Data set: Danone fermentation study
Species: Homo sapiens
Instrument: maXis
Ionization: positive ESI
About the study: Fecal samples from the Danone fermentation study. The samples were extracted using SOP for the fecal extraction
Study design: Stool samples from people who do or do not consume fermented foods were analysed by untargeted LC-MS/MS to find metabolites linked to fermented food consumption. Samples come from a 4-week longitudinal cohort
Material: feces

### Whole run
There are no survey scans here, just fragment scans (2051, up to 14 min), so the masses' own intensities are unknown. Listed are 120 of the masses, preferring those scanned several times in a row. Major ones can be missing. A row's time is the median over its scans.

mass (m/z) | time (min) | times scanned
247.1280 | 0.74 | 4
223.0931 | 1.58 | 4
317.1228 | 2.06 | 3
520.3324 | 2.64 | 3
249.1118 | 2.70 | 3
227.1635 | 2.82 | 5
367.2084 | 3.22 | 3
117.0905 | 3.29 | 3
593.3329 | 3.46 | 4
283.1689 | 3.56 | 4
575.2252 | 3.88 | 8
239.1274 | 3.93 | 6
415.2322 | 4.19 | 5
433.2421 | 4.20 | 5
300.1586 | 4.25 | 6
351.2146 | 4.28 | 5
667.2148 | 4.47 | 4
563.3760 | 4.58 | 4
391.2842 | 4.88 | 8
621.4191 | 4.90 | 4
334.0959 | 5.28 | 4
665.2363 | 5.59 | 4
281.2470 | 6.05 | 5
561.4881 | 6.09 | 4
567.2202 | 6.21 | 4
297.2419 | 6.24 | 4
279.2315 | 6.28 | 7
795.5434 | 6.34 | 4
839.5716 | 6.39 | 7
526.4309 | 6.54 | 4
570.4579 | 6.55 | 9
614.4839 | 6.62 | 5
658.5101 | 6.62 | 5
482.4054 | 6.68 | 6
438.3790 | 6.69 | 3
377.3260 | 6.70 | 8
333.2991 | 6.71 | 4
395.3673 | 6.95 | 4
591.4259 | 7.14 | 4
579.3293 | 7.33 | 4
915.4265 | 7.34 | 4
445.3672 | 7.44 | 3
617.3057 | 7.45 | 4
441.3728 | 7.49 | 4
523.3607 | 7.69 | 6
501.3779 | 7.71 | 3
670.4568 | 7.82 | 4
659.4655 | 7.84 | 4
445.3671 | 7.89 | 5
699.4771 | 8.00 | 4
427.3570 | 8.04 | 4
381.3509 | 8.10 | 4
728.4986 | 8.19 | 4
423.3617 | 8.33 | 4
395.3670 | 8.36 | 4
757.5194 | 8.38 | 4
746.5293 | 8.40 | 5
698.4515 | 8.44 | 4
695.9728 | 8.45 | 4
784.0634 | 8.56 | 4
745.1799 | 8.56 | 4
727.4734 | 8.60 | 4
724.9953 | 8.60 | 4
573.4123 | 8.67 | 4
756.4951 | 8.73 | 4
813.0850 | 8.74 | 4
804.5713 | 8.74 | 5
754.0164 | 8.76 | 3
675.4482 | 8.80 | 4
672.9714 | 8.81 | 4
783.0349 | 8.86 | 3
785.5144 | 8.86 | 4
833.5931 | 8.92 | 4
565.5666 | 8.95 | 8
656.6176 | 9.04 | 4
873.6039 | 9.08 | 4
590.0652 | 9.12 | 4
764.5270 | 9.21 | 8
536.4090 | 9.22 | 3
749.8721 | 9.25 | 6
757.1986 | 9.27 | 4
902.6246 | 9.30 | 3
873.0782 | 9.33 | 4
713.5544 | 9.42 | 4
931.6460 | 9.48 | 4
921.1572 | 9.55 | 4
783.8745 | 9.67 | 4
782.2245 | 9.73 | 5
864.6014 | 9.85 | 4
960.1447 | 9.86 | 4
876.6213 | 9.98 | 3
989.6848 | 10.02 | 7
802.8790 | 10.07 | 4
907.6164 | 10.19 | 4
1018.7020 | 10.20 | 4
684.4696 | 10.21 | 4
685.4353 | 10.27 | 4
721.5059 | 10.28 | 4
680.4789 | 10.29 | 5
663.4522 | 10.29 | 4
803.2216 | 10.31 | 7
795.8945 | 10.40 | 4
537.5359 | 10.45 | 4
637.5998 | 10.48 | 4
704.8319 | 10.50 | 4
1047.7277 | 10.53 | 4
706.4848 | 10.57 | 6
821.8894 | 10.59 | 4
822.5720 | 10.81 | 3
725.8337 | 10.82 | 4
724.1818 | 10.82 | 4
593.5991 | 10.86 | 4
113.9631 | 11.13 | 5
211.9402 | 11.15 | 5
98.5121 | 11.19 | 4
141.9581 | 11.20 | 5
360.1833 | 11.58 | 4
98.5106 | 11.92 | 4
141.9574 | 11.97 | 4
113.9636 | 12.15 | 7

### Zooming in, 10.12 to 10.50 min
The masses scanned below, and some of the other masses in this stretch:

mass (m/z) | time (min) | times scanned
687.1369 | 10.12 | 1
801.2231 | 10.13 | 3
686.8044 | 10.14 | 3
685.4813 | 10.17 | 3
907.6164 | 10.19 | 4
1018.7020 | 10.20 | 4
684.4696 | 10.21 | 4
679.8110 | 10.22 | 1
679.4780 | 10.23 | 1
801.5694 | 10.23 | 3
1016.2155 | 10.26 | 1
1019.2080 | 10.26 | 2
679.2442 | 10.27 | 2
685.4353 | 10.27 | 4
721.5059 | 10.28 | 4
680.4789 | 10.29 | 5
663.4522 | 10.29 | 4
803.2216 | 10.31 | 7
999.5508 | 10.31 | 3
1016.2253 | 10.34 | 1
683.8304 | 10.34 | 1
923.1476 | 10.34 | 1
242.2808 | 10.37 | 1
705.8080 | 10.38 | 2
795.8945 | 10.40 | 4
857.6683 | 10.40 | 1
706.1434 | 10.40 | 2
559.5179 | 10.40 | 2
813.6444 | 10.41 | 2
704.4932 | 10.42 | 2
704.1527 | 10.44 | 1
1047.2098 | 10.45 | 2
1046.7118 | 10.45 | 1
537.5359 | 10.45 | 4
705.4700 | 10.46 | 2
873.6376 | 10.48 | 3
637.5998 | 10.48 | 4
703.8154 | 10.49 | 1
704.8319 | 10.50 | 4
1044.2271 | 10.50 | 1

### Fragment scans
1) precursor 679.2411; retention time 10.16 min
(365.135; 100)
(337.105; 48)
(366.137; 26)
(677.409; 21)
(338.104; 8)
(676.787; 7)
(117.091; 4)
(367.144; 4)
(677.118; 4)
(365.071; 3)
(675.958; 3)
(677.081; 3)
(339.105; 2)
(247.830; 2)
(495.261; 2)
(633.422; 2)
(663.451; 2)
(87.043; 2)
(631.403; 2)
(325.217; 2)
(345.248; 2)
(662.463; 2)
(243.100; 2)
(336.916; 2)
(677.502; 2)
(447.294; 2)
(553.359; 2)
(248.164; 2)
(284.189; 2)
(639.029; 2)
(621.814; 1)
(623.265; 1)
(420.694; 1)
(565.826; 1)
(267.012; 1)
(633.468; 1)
Formula candidates: C27H44NaO18+, score 0.09.

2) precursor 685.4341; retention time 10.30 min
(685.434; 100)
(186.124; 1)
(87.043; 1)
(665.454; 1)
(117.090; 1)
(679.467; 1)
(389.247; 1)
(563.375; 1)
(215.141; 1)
Ion formula probably C42H63NaO4P+. This ion alone may not settle the call.

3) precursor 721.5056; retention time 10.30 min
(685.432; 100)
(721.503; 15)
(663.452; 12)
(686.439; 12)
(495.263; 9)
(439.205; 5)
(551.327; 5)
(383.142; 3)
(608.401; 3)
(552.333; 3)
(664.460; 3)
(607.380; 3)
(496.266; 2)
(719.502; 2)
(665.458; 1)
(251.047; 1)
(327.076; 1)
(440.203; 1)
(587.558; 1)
Ion formula probably C44H70N2O4P+. This ion alone may not settle the call. Some main peaks are unassigned, so the spectrum may be mixed.

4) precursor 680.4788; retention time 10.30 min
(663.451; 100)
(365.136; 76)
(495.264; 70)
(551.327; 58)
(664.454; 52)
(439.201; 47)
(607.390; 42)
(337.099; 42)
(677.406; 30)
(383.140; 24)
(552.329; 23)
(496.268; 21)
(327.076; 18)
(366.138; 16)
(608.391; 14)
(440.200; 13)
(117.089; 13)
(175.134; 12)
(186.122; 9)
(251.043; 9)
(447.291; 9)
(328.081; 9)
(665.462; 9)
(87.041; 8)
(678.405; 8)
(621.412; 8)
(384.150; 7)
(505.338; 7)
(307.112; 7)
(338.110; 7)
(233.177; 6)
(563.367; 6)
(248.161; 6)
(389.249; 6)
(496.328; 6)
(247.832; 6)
Likely Tris(2,4-di-tert-butylphenyl)phosphate, CC(C)(C)c1ccc(OP(=O)(Oc2ccc(C(C)(C)C)cc2C(C)(C)C)Oc2ccc(C(C)(C)C)cc2C(C)(C)C)c(C(C)(C)C)c1 (C42H63O4P, [M+NH4]+). Likely class: Organic phosphoric acids and derivatives.
Possible structures for C42H63O4P [M+NH4]+ (probability):
Tris(2,4-di-tert-butylphenyl)phosphate, CC(C)(C)c1ccc(OP(=O)(Oc2ccc(C(C)(C)C)cc2C(C)(C)C)Oc2ccc(C(C)(C)C)cc2C(C)(C)C)c(C(C)(C)C)c1 (0.79)
not listed (0.21)
Peak formulas, by exact mass:
307.112 C23H15O+
327.076 C18H16O4P+
383.140 C22H24O4P+
439.201 C26H32O4P+
440.200 C25H31NO4P+
495.264 C30H40O4P+
551.327 C34H48O4P+
607.390 C38H56O4P+ loss of C4H11N
663.451 C42H64O4P+ loss of NH3

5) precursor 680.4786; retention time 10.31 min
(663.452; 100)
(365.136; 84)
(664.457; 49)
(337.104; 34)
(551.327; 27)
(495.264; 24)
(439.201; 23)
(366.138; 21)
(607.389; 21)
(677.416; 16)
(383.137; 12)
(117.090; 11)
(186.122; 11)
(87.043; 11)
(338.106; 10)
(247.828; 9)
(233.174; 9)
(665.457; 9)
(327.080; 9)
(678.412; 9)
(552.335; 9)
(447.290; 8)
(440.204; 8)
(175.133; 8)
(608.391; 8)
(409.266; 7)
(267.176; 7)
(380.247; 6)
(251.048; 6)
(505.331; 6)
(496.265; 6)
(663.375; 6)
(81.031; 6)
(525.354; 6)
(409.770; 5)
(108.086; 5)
Likely Tris(2,4-di-tert-butylphenyl)phosphate, CC(C)(C)c1ccc(OP(=O)(Oc2ccc(C(C)(C)C)cc2C(C)(C)C)Oc2ccc(C(C)(C)C)cc2C(C)(C)C)c(C(C)(C)C)c1 (C42H63O4P, [M+NH4]+). Likely class: Organic phosphoric acids and derivatives.
Possible structures for C42H63O4P [M+NH4]+ (probability):
Tris(2,4-di-tert-butylphenyl)phosphate, CC(C)(C)c1ccc(OP(=O)(Oc2ccc(C(C)(C)C)cc2C(C)(C)C)Oc2ccc(C(C)(C)C)cc2C(C)(C)C)c(C(C)(C)C)c1 (0.77)
not listed (0.23)
Peak formulas, by exact mass:
439.201 C26H32O4P+
495.264 C30H40O4P+
551.327 C34H48O4P+
607.389 C38H56O4P+ loss of C4H11N
663.452 C42H64O4P+ loss of NH3

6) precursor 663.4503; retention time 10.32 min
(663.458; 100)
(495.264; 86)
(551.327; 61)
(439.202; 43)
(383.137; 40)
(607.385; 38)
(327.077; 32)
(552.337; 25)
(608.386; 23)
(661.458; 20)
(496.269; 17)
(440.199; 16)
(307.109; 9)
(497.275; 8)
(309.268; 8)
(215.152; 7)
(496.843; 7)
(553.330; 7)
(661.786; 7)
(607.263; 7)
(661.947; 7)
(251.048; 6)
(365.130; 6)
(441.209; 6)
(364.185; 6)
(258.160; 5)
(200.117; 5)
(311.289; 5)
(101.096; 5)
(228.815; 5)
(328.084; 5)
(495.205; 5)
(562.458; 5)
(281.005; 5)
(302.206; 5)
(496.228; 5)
Appears at about the same time as scan 4, and the two masses fit one molecule, C42H63O4P, as [M+NH4]+ there and [M+H]+ here. From this scan alone: Mass differences fit C4H8 to 607.385. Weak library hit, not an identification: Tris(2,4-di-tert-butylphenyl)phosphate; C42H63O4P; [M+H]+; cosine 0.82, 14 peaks.

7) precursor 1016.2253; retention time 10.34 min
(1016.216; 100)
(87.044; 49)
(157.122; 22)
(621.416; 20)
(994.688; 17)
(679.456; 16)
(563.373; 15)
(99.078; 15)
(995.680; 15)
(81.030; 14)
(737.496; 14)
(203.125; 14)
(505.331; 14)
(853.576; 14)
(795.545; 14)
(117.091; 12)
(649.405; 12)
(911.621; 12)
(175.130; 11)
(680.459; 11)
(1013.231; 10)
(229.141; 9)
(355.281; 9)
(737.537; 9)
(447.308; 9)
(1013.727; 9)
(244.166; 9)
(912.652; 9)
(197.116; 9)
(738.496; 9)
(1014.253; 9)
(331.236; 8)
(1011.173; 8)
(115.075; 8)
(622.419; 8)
Fragments with one fitting formula: 117.091 C6H13O2+, 115.075 C6H11O2+, 87.044 C4H7O2+.

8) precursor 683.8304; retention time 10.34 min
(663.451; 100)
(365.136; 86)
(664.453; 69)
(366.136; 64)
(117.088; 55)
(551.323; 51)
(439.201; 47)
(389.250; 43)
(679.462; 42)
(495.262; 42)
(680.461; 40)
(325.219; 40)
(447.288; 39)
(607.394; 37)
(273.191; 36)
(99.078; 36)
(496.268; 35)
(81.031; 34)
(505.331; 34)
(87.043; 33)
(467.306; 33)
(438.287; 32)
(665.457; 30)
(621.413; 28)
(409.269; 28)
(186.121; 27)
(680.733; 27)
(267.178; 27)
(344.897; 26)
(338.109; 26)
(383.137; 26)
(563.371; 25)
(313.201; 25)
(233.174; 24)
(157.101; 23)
Fragments with one fitting formula: 157.101 C12H13+, 87.043 C4H7O2+.

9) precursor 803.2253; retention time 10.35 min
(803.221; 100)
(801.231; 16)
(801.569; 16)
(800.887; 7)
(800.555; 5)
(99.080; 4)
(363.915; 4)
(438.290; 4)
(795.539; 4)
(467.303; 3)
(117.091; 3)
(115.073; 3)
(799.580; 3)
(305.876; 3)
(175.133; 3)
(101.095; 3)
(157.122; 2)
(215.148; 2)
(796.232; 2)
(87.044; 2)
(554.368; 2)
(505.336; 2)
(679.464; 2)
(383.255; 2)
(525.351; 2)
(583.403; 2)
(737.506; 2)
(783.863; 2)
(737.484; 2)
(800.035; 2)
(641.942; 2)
Fragments with one fitting formula: 117.091 C6H13O2+, 87.044 C4H7O2+.

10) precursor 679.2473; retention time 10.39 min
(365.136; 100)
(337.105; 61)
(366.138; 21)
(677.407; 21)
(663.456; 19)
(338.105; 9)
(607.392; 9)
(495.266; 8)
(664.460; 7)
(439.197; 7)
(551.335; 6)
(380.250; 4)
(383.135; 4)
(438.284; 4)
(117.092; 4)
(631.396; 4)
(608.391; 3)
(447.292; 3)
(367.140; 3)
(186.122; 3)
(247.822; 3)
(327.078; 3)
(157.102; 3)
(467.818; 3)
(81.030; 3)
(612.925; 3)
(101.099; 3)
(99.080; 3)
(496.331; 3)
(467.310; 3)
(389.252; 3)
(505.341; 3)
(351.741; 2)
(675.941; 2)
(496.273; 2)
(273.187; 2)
Ion formula probably C35H35N8O5S+. This scan alone may not settle the call.
Possible structures for C35H34N8O5S [M+H]+ (probability):
[C-]#[N+]C(=Cc1cc2c(s1)-c1ccc(N(C)CCOC(=O)NCc3ccc(COc4nc(N)nc5nc[nH]c45)cc3)cc1C2(C)C)C(=O)OC (0.13)
COC(=O)C(C#N)=Cc1cc2c(s1)-c1ccc(N(C)CCOC(=O)NCc3ccc(COc4nc(N)nc5nc[nH]c45)cc3)cc1C2(C)C (0.08)
not listed (0.79)

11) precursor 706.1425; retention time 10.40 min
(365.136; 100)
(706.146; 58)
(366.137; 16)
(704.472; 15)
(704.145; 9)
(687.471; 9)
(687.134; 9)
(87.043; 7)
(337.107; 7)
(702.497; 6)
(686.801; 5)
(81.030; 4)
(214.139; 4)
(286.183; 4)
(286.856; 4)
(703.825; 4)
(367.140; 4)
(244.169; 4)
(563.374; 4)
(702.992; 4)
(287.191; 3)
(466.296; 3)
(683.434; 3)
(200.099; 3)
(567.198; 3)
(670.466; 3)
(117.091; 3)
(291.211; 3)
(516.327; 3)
Fragments with one fitting formula: 87.043 C4H7O2+. Formula candidates: C31H32NO16S+, score 0.46.

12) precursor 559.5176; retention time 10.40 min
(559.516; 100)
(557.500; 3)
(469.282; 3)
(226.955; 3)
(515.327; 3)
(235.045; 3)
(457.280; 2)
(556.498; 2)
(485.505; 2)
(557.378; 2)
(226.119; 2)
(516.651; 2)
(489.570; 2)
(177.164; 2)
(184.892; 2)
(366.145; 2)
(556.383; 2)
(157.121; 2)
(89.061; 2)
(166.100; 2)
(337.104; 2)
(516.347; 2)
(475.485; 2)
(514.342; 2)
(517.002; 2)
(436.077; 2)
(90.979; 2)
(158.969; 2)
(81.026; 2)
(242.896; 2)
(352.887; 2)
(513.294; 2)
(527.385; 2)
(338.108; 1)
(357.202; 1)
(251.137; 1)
Composition C34H68N2NaO2+; not identified further. This ion alone may not settle the call.

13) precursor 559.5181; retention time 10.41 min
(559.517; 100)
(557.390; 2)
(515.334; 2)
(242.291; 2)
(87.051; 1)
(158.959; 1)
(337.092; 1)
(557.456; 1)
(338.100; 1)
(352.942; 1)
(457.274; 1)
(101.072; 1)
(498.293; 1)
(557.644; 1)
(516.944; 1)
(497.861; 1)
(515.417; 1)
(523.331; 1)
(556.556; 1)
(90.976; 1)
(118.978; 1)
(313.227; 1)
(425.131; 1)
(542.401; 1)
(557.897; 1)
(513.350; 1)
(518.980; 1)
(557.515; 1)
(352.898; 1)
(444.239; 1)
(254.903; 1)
Composition C34H68N2NaO2+; not identified further. This ion alone may not settle the call.

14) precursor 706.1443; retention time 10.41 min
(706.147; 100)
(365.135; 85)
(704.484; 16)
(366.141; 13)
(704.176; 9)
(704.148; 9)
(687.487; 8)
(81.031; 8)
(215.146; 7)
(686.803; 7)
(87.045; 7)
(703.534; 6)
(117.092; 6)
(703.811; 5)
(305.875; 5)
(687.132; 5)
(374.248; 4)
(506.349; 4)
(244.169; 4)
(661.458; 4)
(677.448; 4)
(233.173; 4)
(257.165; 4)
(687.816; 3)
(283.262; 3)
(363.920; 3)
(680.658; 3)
Fragments with one fitting formula: 117.092 C6H13O2+, 87.045 C4H7O2+. Formula candidates: C31H32NO16S+, score 0.21.

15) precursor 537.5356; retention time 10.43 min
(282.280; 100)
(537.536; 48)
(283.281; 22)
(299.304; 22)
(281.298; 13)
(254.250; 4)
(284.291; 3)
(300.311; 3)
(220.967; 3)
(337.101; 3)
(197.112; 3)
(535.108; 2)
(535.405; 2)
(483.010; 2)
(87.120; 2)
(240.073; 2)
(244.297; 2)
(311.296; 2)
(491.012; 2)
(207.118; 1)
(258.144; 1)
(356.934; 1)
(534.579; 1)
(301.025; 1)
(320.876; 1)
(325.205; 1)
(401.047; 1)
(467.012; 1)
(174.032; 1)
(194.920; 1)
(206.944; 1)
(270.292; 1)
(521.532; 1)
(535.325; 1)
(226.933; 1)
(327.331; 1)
[M+H]+ of C34H68N2O2; a weak lead is N-[2-(hexadecanoylamino)ethyl]hexadecanamide, CCCCCCCCCCCCCCCC(=O)NCCNC(=O)CCCCCCCCCCCCCCC or something close to it. This scan alone may not settle the call.
Peak formulas, by exact mass:
282.280 C18H36NO+
299.304 C18H39N2O+
537.536 C34H69N2O2+ precursor

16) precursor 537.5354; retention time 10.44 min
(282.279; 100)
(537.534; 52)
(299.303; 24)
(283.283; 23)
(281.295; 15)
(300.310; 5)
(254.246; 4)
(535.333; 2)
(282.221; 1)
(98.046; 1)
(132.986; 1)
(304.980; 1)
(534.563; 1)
[M+H]+ of C34H68N2O2; a weak lead is N-[2-(hexadecanoylamino)ethyl]hexadecanamide, CCCCCCCCCCCCCCCC(=O)NCCNC(=O)CCCCCCCCCCCCCCC or something close to it. This scan alone may not settle the call.
Peak formulas, by exact mass:
281.295 C18H37N2+
282.279 C18H36NO+
537.534 C34H69N2O2+ precursor

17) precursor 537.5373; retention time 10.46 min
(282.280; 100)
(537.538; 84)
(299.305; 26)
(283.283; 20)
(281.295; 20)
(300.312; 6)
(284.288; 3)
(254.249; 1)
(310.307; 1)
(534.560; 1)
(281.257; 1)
[M+H]+ of C34H68N2O2; a weak lead is N-[2-(hexadecanoylamino)ethyl]hexadecanamide, CCCCCCCCCCCCCCCC(=O)NCCNC(=O)CCCCCCCCCCCCCCC or something close to it. Likely class: Fatty Acyls.
Peak formulas, by exact mass:
281.295 C18H37N2+
282.280 C18H36NO+
299.305 C18H39N2O+
537.538 C34H69N2O2+ precursor

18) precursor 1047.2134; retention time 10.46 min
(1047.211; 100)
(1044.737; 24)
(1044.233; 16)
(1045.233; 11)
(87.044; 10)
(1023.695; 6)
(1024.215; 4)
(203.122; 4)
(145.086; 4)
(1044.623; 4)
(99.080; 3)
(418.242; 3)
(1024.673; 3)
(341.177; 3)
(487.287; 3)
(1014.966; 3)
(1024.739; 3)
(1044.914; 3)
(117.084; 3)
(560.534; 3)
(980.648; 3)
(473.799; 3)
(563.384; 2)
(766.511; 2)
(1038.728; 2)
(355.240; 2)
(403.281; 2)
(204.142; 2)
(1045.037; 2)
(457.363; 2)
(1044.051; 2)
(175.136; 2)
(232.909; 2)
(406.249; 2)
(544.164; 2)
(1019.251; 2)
Fragments with one fitting formula: 145.086 C7H13O3+, 87.044 C4H7O2+.

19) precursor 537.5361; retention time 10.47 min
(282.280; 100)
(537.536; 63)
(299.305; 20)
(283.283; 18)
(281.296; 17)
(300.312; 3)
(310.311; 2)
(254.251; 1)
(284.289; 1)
[M+H]+ of C34H68N2O2; a weak lead is N-[2-(hexadecanoylamino)ethyl]hexadecanamide, CCCCCCCCCCCCCCCC(=O)NCCNC(=O)CCCCCCCCCCCCCCC or something close to it. Likely class: Fatty Acyls.
Peak formulas, by exact mass:
281.296 C18H37N2+
282.280 C18H36NO+
299.305 C18H39N2O+
537.536 C34H69N2O2+ precursor

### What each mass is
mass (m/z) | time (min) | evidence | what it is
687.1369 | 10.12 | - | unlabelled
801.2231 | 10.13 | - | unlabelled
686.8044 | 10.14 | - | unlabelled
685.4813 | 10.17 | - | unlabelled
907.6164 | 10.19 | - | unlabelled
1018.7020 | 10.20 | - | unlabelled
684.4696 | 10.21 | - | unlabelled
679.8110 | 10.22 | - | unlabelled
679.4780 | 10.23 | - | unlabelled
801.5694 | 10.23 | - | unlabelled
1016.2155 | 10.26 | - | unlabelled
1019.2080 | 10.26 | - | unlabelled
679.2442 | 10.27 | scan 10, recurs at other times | tentatively C35H35N8O5S+ (perhaps background, or a peak's tail)
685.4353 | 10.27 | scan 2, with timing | probably [M+Na]+ of the molecule that gives 680.4789 (likely Tris(2,4-di-tert-butylphenyl)phosphate), usually a lab contaminant
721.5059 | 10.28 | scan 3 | tentatively C44H70N2O4P+ (the spectrum may be mixed)
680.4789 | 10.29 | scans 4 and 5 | likely Tris(2,4-di-tert-butylphenyl)phosphate, C42H63O4P [M+NH4]+, usually a lab contaminant
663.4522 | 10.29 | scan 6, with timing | probably [M+H]+ of the molecule that gives 680.4789 (likely Tris(2,4-di-tert-butylphenyl)phosphate), usually a lab contaminant
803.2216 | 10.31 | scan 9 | unlabelled
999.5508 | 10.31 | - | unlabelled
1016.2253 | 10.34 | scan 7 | unlabelled
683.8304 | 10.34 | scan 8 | unlabelled
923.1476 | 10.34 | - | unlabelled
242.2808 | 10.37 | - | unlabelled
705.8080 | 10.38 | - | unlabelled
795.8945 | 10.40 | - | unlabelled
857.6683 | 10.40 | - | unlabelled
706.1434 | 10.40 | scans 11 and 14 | unlabelled
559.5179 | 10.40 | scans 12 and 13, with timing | probably [M+Na]+ of the molecule that gives 537.5359 (tentatively N-[2-(hexadecanoylamino)ethyl]hexadecanamide or an isomer), usually a lab contaminant
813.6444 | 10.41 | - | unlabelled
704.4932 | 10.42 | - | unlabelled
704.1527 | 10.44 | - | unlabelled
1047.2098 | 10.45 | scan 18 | unlabelled
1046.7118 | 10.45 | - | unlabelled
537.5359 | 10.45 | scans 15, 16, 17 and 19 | tentatively N-[2-(hexadecanoylamino)ethyl]hexadecanamide or an isomer, C34H68N2O2 [M+H]+, usually a lab contaminant
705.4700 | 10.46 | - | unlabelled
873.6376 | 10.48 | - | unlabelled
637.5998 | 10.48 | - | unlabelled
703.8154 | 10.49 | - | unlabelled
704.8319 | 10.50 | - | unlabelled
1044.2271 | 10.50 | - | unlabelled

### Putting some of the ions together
- At 10.29 min, 3 masses probably come from one molecule, likely Tris(2,4-di-tert-butylphenyl)phosphate (C42H63O4P), usually a lab contaminant: 680.4789 [M+NH4]+, 663.4522 [M+H]+ and 685.4353 [M+Na]+.
- At 10.45 min, 2 masses probably come from one molecule, tentatively N-[2-(hexadecanoylamino)ethyl]hexadecanamide or an isomer (C34H68N2O2), usually a lab contaminant: 537.5359 [M+H]+ and 559.5179 [M+Na]+.